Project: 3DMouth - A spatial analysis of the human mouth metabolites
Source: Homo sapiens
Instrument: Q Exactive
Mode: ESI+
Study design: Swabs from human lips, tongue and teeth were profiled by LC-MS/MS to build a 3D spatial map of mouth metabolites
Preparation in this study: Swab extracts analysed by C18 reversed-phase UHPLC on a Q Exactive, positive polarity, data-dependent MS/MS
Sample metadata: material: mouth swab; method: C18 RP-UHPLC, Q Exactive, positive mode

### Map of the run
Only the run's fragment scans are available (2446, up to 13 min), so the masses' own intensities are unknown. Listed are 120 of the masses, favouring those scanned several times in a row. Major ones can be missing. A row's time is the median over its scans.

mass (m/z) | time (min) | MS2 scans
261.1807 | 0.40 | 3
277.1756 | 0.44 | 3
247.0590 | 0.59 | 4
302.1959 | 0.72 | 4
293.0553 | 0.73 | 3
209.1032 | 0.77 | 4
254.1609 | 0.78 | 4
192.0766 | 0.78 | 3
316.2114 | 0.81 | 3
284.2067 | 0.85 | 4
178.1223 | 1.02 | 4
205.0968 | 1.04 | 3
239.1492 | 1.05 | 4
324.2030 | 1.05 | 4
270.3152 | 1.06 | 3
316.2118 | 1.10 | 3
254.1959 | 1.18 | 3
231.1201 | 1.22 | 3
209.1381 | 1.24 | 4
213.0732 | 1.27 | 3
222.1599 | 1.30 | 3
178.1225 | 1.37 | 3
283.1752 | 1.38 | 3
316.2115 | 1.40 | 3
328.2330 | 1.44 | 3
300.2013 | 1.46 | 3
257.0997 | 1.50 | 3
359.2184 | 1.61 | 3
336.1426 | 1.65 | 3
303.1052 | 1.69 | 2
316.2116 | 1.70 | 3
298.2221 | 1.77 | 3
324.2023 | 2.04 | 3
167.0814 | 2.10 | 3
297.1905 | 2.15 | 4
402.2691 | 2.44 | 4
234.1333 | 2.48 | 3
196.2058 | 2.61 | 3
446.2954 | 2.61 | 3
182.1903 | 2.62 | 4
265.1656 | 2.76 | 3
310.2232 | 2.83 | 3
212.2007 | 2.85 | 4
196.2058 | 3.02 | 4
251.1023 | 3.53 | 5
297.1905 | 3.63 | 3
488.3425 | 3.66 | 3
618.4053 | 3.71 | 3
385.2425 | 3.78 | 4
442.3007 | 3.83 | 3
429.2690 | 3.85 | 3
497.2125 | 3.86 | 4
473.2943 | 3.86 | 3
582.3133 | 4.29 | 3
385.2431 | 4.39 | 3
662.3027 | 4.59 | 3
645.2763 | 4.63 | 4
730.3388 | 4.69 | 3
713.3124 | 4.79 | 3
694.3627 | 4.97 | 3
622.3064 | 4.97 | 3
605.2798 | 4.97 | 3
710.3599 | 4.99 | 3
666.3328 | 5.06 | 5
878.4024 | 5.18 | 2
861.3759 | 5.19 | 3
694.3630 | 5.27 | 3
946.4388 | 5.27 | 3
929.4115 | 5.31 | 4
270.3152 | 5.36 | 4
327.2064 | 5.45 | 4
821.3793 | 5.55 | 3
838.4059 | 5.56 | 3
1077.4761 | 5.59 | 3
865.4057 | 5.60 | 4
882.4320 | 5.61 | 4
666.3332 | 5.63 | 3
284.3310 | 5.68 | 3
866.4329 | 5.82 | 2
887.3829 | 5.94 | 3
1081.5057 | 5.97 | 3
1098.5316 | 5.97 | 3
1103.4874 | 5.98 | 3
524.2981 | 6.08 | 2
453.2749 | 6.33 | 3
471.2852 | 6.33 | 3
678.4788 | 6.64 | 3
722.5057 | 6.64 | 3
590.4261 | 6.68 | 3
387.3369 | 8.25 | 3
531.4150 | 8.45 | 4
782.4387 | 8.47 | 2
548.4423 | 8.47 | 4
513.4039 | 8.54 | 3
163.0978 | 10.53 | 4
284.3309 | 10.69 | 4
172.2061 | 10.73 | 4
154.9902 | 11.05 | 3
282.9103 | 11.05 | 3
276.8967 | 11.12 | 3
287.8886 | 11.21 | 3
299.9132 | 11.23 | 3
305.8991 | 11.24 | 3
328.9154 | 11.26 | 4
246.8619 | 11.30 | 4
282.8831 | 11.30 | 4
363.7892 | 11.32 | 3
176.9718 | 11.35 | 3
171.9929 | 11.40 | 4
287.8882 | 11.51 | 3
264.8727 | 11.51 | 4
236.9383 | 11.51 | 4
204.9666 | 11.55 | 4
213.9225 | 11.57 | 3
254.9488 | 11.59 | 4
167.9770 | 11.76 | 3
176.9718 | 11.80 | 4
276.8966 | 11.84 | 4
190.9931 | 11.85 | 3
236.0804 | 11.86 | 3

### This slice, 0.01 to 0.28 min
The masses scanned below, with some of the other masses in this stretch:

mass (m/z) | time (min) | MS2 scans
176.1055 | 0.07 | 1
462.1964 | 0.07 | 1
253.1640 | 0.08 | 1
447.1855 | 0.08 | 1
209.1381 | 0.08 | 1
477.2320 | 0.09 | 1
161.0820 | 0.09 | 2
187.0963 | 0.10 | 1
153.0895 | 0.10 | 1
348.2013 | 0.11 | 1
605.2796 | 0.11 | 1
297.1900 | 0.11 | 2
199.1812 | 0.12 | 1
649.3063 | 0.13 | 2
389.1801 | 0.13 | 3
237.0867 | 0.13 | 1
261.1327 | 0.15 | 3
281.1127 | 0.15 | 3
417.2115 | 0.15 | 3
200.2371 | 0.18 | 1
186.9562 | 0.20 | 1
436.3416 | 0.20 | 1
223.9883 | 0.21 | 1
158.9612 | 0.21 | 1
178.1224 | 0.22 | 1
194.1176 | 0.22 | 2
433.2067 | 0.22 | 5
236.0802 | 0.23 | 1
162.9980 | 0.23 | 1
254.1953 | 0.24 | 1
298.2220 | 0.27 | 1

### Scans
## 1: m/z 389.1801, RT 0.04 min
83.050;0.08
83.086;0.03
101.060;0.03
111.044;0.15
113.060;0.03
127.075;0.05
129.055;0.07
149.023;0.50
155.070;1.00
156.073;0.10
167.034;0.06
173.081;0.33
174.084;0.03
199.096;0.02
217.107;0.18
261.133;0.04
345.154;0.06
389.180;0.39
Peaks explained: 217.107 C10H17O5+, 149.023 C8H5O3+, 111.044 C6H7O2+, 83.050 C5H7O+. [M+H]+ of C18H28O9; best candidate, uncertain: 1,4,7,14,17-pentaoxacyclotricosane-8,13,18,23-tetrone, O=C1CCCCC(=O)OCCOC(=O)CCCCC(=O)OCCOCCO1.
Chance of each structure for C18H28O9 [M+H]+: 1,4,7,14,17-pentaoxacyclotricosane-8,13,18,23-tetrone, O=C1CCCCC(=O)OCCOC(=O)CCCCC(=O)OCCOCCO1: 65%; none of these: 35%

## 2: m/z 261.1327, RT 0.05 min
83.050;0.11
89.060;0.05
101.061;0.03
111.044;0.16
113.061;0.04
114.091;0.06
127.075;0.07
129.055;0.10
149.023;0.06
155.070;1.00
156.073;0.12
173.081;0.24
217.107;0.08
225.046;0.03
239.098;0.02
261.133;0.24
Likely magnesium adduct ion: MgC12H19N3O2+.

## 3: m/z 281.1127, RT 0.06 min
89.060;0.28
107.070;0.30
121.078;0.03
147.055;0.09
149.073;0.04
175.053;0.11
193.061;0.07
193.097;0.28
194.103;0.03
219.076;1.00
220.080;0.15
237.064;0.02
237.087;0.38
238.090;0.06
Tentative formulas, best first: C13H17N2O5+ 0.64. Top candidate: [M+H]+ of C13H16N2O5. Under C13H17N2O5+: peaks explained: 237.087 C11H13N2O4+, 219.076 C11H11N2O3+, 193.097 C10H13N2O2+, 147.055 C8H7N2O+, 107.070 C4H11O3+, 89.060 C4H9O2+. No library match.

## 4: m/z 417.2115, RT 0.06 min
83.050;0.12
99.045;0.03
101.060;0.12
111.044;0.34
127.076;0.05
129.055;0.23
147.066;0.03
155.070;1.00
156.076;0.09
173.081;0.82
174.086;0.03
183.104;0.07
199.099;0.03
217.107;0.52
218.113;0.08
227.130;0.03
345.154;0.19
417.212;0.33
Fragments: 217.107 C10H17O5+, 111.044 C6H7O2+. Likely formula C20H32O9 ([M+H]+, ion C20H33O9+).
Chance of each structure for C20H32O9 [M+H]+: O=C1CCCCC(=O)OCCOCCOC(=O)CCCCC(=O)OCCCCO1 (in silico): 12%; CC1CCOC(=O)CCCCC(=O)OCCOCCOC(=O)CCCCC(=O)O1 (in silico): 3%; none of these: 85%

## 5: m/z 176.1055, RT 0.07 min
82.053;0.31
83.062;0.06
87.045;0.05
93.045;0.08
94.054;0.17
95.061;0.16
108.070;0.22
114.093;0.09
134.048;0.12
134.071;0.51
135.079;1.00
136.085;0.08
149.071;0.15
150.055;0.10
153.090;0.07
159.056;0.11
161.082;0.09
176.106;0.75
Best ion formula, uncertain: C11H14NO+. A better scan would help confirm this.

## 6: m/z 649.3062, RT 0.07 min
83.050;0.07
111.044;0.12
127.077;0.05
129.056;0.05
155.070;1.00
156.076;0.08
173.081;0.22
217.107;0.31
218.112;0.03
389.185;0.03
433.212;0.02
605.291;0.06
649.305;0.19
Assigned ions: 217.107 C10H17O5+, 111.044 C6H7O2+, 83.050 C5H7O+. Best ion formula, uncertain: C30H49O15+.
Chance of each structure for C30H48O15 [M+H]+: O=C1CCCCC(=O)OCCOCCOC(=O)CCCCC(=O)OCCOCCOC(=O)CCCCC(=O)OCCOCCO1 (in silico): 22%; none of these: 78%

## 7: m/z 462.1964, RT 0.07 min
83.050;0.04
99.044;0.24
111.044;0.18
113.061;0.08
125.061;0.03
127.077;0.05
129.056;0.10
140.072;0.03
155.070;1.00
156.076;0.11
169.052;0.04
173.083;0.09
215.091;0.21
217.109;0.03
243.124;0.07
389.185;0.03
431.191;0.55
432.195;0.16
Tentative formulas, best first: C18H33NNaO11+ 0.11. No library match.

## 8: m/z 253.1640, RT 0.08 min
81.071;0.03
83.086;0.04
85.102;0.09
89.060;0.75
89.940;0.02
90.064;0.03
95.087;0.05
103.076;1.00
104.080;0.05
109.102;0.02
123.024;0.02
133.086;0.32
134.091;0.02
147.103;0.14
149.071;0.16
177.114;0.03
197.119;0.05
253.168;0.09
Assigned product ions: 147.103 C7H15O3+, 103.076 C5H11O2+, 95.087 C7H11+, 89.060 C4H9O2+, 85.102 C6H13+. Likely 2,5,8,11,14-Pentaoxahexadecan-16-ol, COCCOCCOCCOCCOCCO (C11H24O6, [M+H]+). Likely class: Organooxygen compounds.
Chance of each structure for C11H24O6 [M+H]+: 2,5,8,11,14-Pentaoxahexadecan-16-ol, COCCOCCOCCOCCOCCO: 86%; none of these: 14%

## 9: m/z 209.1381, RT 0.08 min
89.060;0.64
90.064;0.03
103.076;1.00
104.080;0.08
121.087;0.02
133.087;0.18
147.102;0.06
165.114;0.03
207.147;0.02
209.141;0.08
Assigned product ions: 103.076 C5H11O2+, 89.060 C4H9O2+. Likely COCCOCCOCCOCCO (C9H20O5, [M+H]+). Likely class: Organooxygen compounds.
Chance of each structure for C9H20O5 [M+H]+: COCCOCCOCCOCCO: 71%; none of these: 29%

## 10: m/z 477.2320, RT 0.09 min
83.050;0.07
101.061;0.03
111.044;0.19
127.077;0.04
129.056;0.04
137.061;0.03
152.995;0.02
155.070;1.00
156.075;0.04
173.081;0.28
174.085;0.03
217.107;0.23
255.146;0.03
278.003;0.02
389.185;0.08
Fragment formulas: 389.185 C18H29O9+, 217.107 C10H17O5+, 129.056 C6H9O3+, 111.044 C6H7O2+, 83.050 C5H7O+. Likely formula C22H36O11 ([M+H]+, ion C22H37O11+).
Chance of each structure for C22H36O11 [M+H]+: O=C1CCCCC(=O)OCCOCCOC(=O)CCCCC(=O)OCCOCCOCCO1 (in silico): 20%; none of these: 80%

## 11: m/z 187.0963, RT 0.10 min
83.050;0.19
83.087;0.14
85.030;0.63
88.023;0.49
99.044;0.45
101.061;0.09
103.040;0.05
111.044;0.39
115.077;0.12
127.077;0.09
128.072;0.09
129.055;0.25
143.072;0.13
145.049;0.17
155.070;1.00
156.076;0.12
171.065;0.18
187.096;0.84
Losses from the precursor: C3H6 to 145.049. Assigned product ions: 171.065 C8H11O4+, 129.055 C6H9O3+, 111.044 C6H7O2+, 99.044 C5H7O2+, 85.030 C4H5O2+, 83.050 C5H7O+. Likely formula C9H14O4 ([M+H]+, ion C9H15O4+).
Chance of each structure for C9H14O4 [M+H]+: 4-(1-methoxyethoxy)-2,5-dimethylfuran-3-one, COC(C)OC1=C(C)OC(C)C1=O: 16%; none of these: 84%

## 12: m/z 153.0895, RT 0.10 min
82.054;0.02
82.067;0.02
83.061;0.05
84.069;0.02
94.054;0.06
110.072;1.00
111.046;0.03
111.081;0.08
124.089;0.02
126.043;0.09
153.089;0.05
Likely formula C9H12O2 ([M+H]+, ion C9H13O2+).
Chance of each structure for C9H12O2 [M+H]+: 3,5-Dimethoxytoluene, COc1cc(C)cc(OC)c1: 18%; Trimethylhydroquinone, Cc1cc(O)c(C)c(C)c1O: 7%; 4-methyl-2-propylcyclopent-4-ene-1,3-dione, CCCC1C(=O)C=C(C)C1=O: 7%; 1-(5-methoxycyclohexa-1,4-dien-1-yl)ethanone, COC1=CCC=C(C(C)=O)C1: 5%; none of these: 63%

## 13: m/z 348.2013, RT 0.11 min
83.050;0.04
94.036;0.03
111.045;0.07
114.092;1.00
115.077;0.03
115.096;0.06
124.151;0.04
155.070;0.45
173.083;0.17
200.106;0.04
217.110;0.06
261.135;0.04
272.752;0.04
Tentative formulas, best first: C16H30NO7+ 0.67. Under C16H30NO7+: peaks explained: 261.135 C12H21O6+, 111.045 C6H7O2+. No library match.

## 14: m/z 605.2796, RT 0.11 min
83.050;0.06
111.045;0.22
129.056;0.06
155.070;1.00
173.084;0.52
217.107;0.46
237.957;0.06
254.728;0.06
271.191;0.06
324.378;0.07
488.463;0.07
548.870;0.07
Fragment formulas: 271.191 C15H27O4+, 217.107 C10H17O5+, 129.056 C6H9O3+, 111.045 C6H7O2+, 83.050 C5H7O+. Best ion formula, uncertain: C28H45O14+.

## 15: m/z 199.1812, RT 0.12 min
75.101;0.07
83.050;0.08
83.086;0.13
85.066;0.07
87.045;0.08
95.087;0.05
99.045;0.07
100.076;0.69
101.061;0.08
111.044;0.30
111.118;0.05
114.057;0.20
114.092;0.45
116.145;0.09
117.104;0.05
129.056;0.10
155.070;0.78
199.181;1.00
Best ion formula, uncertain: C11H23N2O+. A better scan would help confirm this.

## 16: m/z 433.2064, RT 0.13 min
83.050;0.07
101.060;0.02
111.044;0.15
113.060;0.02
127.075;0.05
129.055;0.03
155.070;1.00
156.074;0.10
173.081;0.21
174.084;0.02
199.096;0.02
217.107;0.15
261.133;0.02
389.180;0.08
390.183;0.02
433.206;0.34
Peaks explained: 389.180 C18H29O9+, 217.107 C10H17O5+, 111.044 C6H7O2+. [M+H]+ of C20H32O10; best candidate, uncertain: 1,4,7,14,17,20-hexaoxacyclohexacosane-8,13,21,26-tetrone, O=C1CCCCC(=O)OCCOCCOC(=O)CCCCC(=O)OCCOCCO1. Likely class: Carboxylic acids and derivatives.
Chance of each structure for C20H32O10 [M+H]+: 1,4,7,14,17,20-hexaoxacyclohexacosane-8,13,21,26-tetrone, O=C1CCCCC(=O)OCCOCCOC(=O)CCCCC(=O)OCCOCCO1: 67%; none of these: 33%

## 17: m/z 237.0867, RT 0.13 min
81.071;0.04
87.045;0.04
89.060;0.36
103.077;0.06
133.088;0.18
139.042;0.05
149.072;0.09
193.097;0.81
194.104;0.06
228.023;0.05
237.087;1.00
Losses from the precursor: CO2 to 193.097. Small ions: 89.060 C4H9O2+, 87.045 C4H7O2+, 81.071 C6H9+. Often a marker: 89.060 (polyethylene glycol unit); isomers are possible. Tentative formulas, best first: C11H13N2O4+ 0.89. Top candidate: [M+H]+ of C11H12N2O4. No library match.

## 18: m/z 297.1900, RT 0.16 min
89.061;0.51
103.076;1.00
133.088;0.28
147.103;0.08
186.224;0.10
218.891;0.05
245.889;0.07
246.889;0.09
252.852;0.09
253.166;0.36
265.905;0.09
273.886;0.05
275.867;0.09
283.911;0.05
Likely formula C13H28O7 ([M+H]+, ion C13H29O7+). A better scan would help confirm this.
Chance of each structure for C13H28O7 [M+H]+: hexaethylene glycol monomethyl ether, COCCOCCOCCOCCOCCOCCO: 45%; none of these: 55%

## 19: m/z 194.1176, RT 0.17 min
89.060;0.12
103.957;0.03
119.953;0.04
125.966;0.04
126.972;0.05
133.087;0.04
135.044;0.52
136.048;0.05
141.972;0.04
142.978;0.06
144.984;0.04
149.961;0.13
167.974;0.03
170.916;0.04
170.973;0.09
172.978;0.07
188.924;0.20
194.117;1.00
Losses from the precursor: C3H9N to 135.044. Best ion formula, uncertain: C11H16NO2+.

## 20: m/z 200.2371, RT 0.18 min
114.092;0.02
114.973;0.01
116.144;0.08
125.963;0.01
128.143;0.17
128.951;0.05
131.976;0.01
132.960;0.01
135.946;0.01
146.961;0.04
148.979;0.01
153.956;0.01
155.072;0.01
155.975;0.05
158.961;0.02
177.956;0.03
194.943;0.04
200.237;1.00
Best ion formula, uncertain: C13H30N+. A better scan would help confirm this.

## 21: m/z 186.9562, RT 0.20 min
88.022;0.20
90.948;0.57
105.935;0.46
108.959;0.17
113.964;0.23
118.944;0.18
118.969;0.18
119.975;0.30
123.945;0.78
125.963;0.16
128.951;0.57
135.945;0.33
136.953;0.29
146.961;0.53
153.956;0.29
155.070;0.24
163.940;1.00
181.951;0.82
Likely inorganic or metal-containing ion.

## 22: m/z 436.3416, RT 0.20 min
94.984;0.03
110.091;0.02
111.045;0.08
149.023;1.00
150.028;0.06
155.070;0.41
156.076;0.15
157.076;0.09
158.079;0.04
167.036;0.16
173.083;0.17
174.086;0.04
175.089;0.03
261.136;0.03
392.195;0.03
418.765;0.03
Likely formula C26H42O4 ([M+NH4]+, ion C26H46NO4+). Likely class: Benzene and substituted derivatives. A better scan would help confirm this.
Chance of each structure for C26H42O4 [M+NH4]+: Dinonyl phthalate, CCCCCCCCCOC(=O)c1ccccc1C(=O)OCCCCCCCCC: 7%; dinonan-2-yl benzene-1,3-dicarboxylate, CCCCCCCC(C)OC(=O)c1cccc(C(=O)OC(C)CCCCCCC)c1: 3%; none of these: 90%

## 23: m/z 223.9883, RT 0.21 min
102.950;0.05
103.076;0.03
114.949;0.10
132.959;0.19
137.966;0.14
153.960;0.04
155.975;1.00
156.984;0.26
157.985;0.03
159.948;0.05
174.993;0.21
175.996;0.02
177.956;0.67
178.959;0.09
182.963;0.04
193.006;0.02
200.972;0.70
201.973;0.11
Likely inorganic or metal-containing ion.

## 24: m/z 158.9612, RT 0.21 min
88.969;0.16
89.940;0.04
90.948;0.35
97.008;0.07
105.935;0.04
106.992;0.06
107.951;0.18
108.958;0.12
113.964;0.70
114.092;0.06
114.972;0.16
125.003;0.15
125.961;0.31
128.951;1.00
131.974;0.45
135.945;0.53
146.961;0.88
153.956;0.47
Likely inorganic or metal-containing ion.

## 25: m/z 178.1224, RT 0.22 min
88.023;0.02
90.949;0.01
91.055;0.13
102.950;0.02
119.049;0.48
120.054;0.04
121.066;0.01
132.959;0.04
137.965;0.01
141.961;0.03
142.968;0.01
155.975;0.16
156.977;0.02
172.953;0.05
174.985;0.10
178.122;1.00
Losses from the precursor: C3H9N to 119.049. The ion is C11H16NO+. A better scan would help confirm this.

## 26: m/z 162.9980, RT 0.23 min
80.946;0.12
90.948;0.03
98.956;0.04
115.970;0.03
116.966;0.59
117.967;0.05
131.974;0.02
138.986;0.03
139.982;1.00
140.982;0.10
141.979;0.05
Likely inorganic or metal-containing ion.

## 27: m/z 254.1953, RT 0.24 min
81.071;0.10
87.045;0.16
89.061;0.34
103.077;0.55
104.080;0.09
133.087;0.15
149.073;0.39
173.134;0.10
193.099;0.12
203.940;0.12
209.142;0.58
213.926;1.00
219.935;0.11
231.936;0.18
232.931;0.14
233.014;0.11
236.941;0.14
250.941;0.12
Fragments: 103.077 C5H11O2+, 89.061 C4H9O2+, 87.045 C4H7O2+, 81.071 C6H9+. Best ion formula, uncertain: C11H28NO5+. Much of the strong signal is not assigned to this ion.

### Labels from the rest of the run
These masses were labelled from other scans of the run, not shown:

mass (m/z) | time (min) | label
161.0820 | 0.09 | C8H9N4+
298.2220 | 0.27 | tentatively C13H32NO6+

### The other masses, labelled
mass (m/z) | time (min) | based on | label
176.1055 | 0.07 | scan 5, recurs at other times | tentatively C11H14NO+ (perhaps background, or a peak's tail)
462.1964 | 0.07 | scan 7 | unlabelled
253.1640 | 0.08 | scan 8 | likely 2,5,8,11,14-Pentaoxahexadecan-16-ol, C11H24O6 [M+H]+, usually a lab contaminant
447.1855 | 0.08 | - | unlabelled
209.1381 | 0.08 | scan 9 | likely COCCOCCOCCOCCO, C9H20O5 [M+H]+, usually a lab contaminant
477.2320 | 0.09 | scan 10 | probably C22H36O11 [M+H]+
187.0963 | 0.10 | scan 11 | probably C9H14O4 [M+H]+
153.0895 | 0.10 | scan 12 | probably C9H12O2 [M+H]+
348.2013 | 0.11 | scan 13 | unlabelled
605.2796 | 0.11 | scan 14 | tentatively C28H45O14+
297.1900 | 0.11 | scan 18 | probably C13H28O7 [M+H]+
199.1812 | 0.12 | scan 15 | tentatively C11H23N2O+
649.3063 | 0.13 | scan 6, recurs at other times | tentatively C30H49O15+ (perhaps background, or a peak's tail)
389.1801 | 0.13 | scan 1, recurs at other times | tentatively 1,4,7,14,17-pentaoxacyclotricosane-8,13,18,23-tetrone, C18H28O9 [M+H]+, usually a lab contaminant (perhaps background, or a peak's tail)
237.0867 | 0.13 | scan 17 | unlabelled
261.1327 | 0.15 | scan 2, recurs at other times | probably a magnesium adduct ion (perhaps background, or a peak's tail)
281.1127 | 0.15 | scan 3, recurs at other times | unlabelled (perhaps background, or a peak's tail)
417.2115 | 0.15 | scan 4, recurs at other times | probably C20H32O9 [M+H]+ (perhaps background, or a peak's tail)
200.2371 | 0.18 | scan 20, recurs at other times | tentatively C13H30N+ (perhaps background, or a peak's tail)
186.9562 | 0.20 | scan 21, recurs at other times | probably an inorganic or metal-containing ion (perhaps background, or a peak's tail)
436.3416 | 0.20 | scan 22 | probably C26H42O4 [M+NH4]+
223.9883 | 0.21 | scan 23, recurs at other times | probably an inorganic or metal-containing ion (perhaps background, or a peak's tail)
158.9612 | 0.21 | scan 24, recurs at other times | probably an inorganic or metal-containing ion (perhaps background, or a peak's tail)
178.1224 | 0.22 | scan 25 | probably C11H16NO+
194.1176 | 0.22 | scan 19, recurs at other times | tentatively C11H16NO2+ (perhaps background, or a peak's tail)
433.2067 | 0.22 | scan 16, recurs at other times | tentatively 1,4,7,14,17,20-hexaoxacyclohexacosane-8,13,21,26-tetrone, C20H32O10 [M+H]+, usually a lab contaminant (perhaps background, or a peak's tail)
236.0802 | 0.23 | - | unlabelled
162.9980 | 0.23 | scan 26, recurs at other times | probably an inorganic or metal-containing ion (perhaps background, or a peak's tail)
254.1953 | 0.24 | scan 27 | tentatively C11H28NO5+ (the spectrum may be mixed)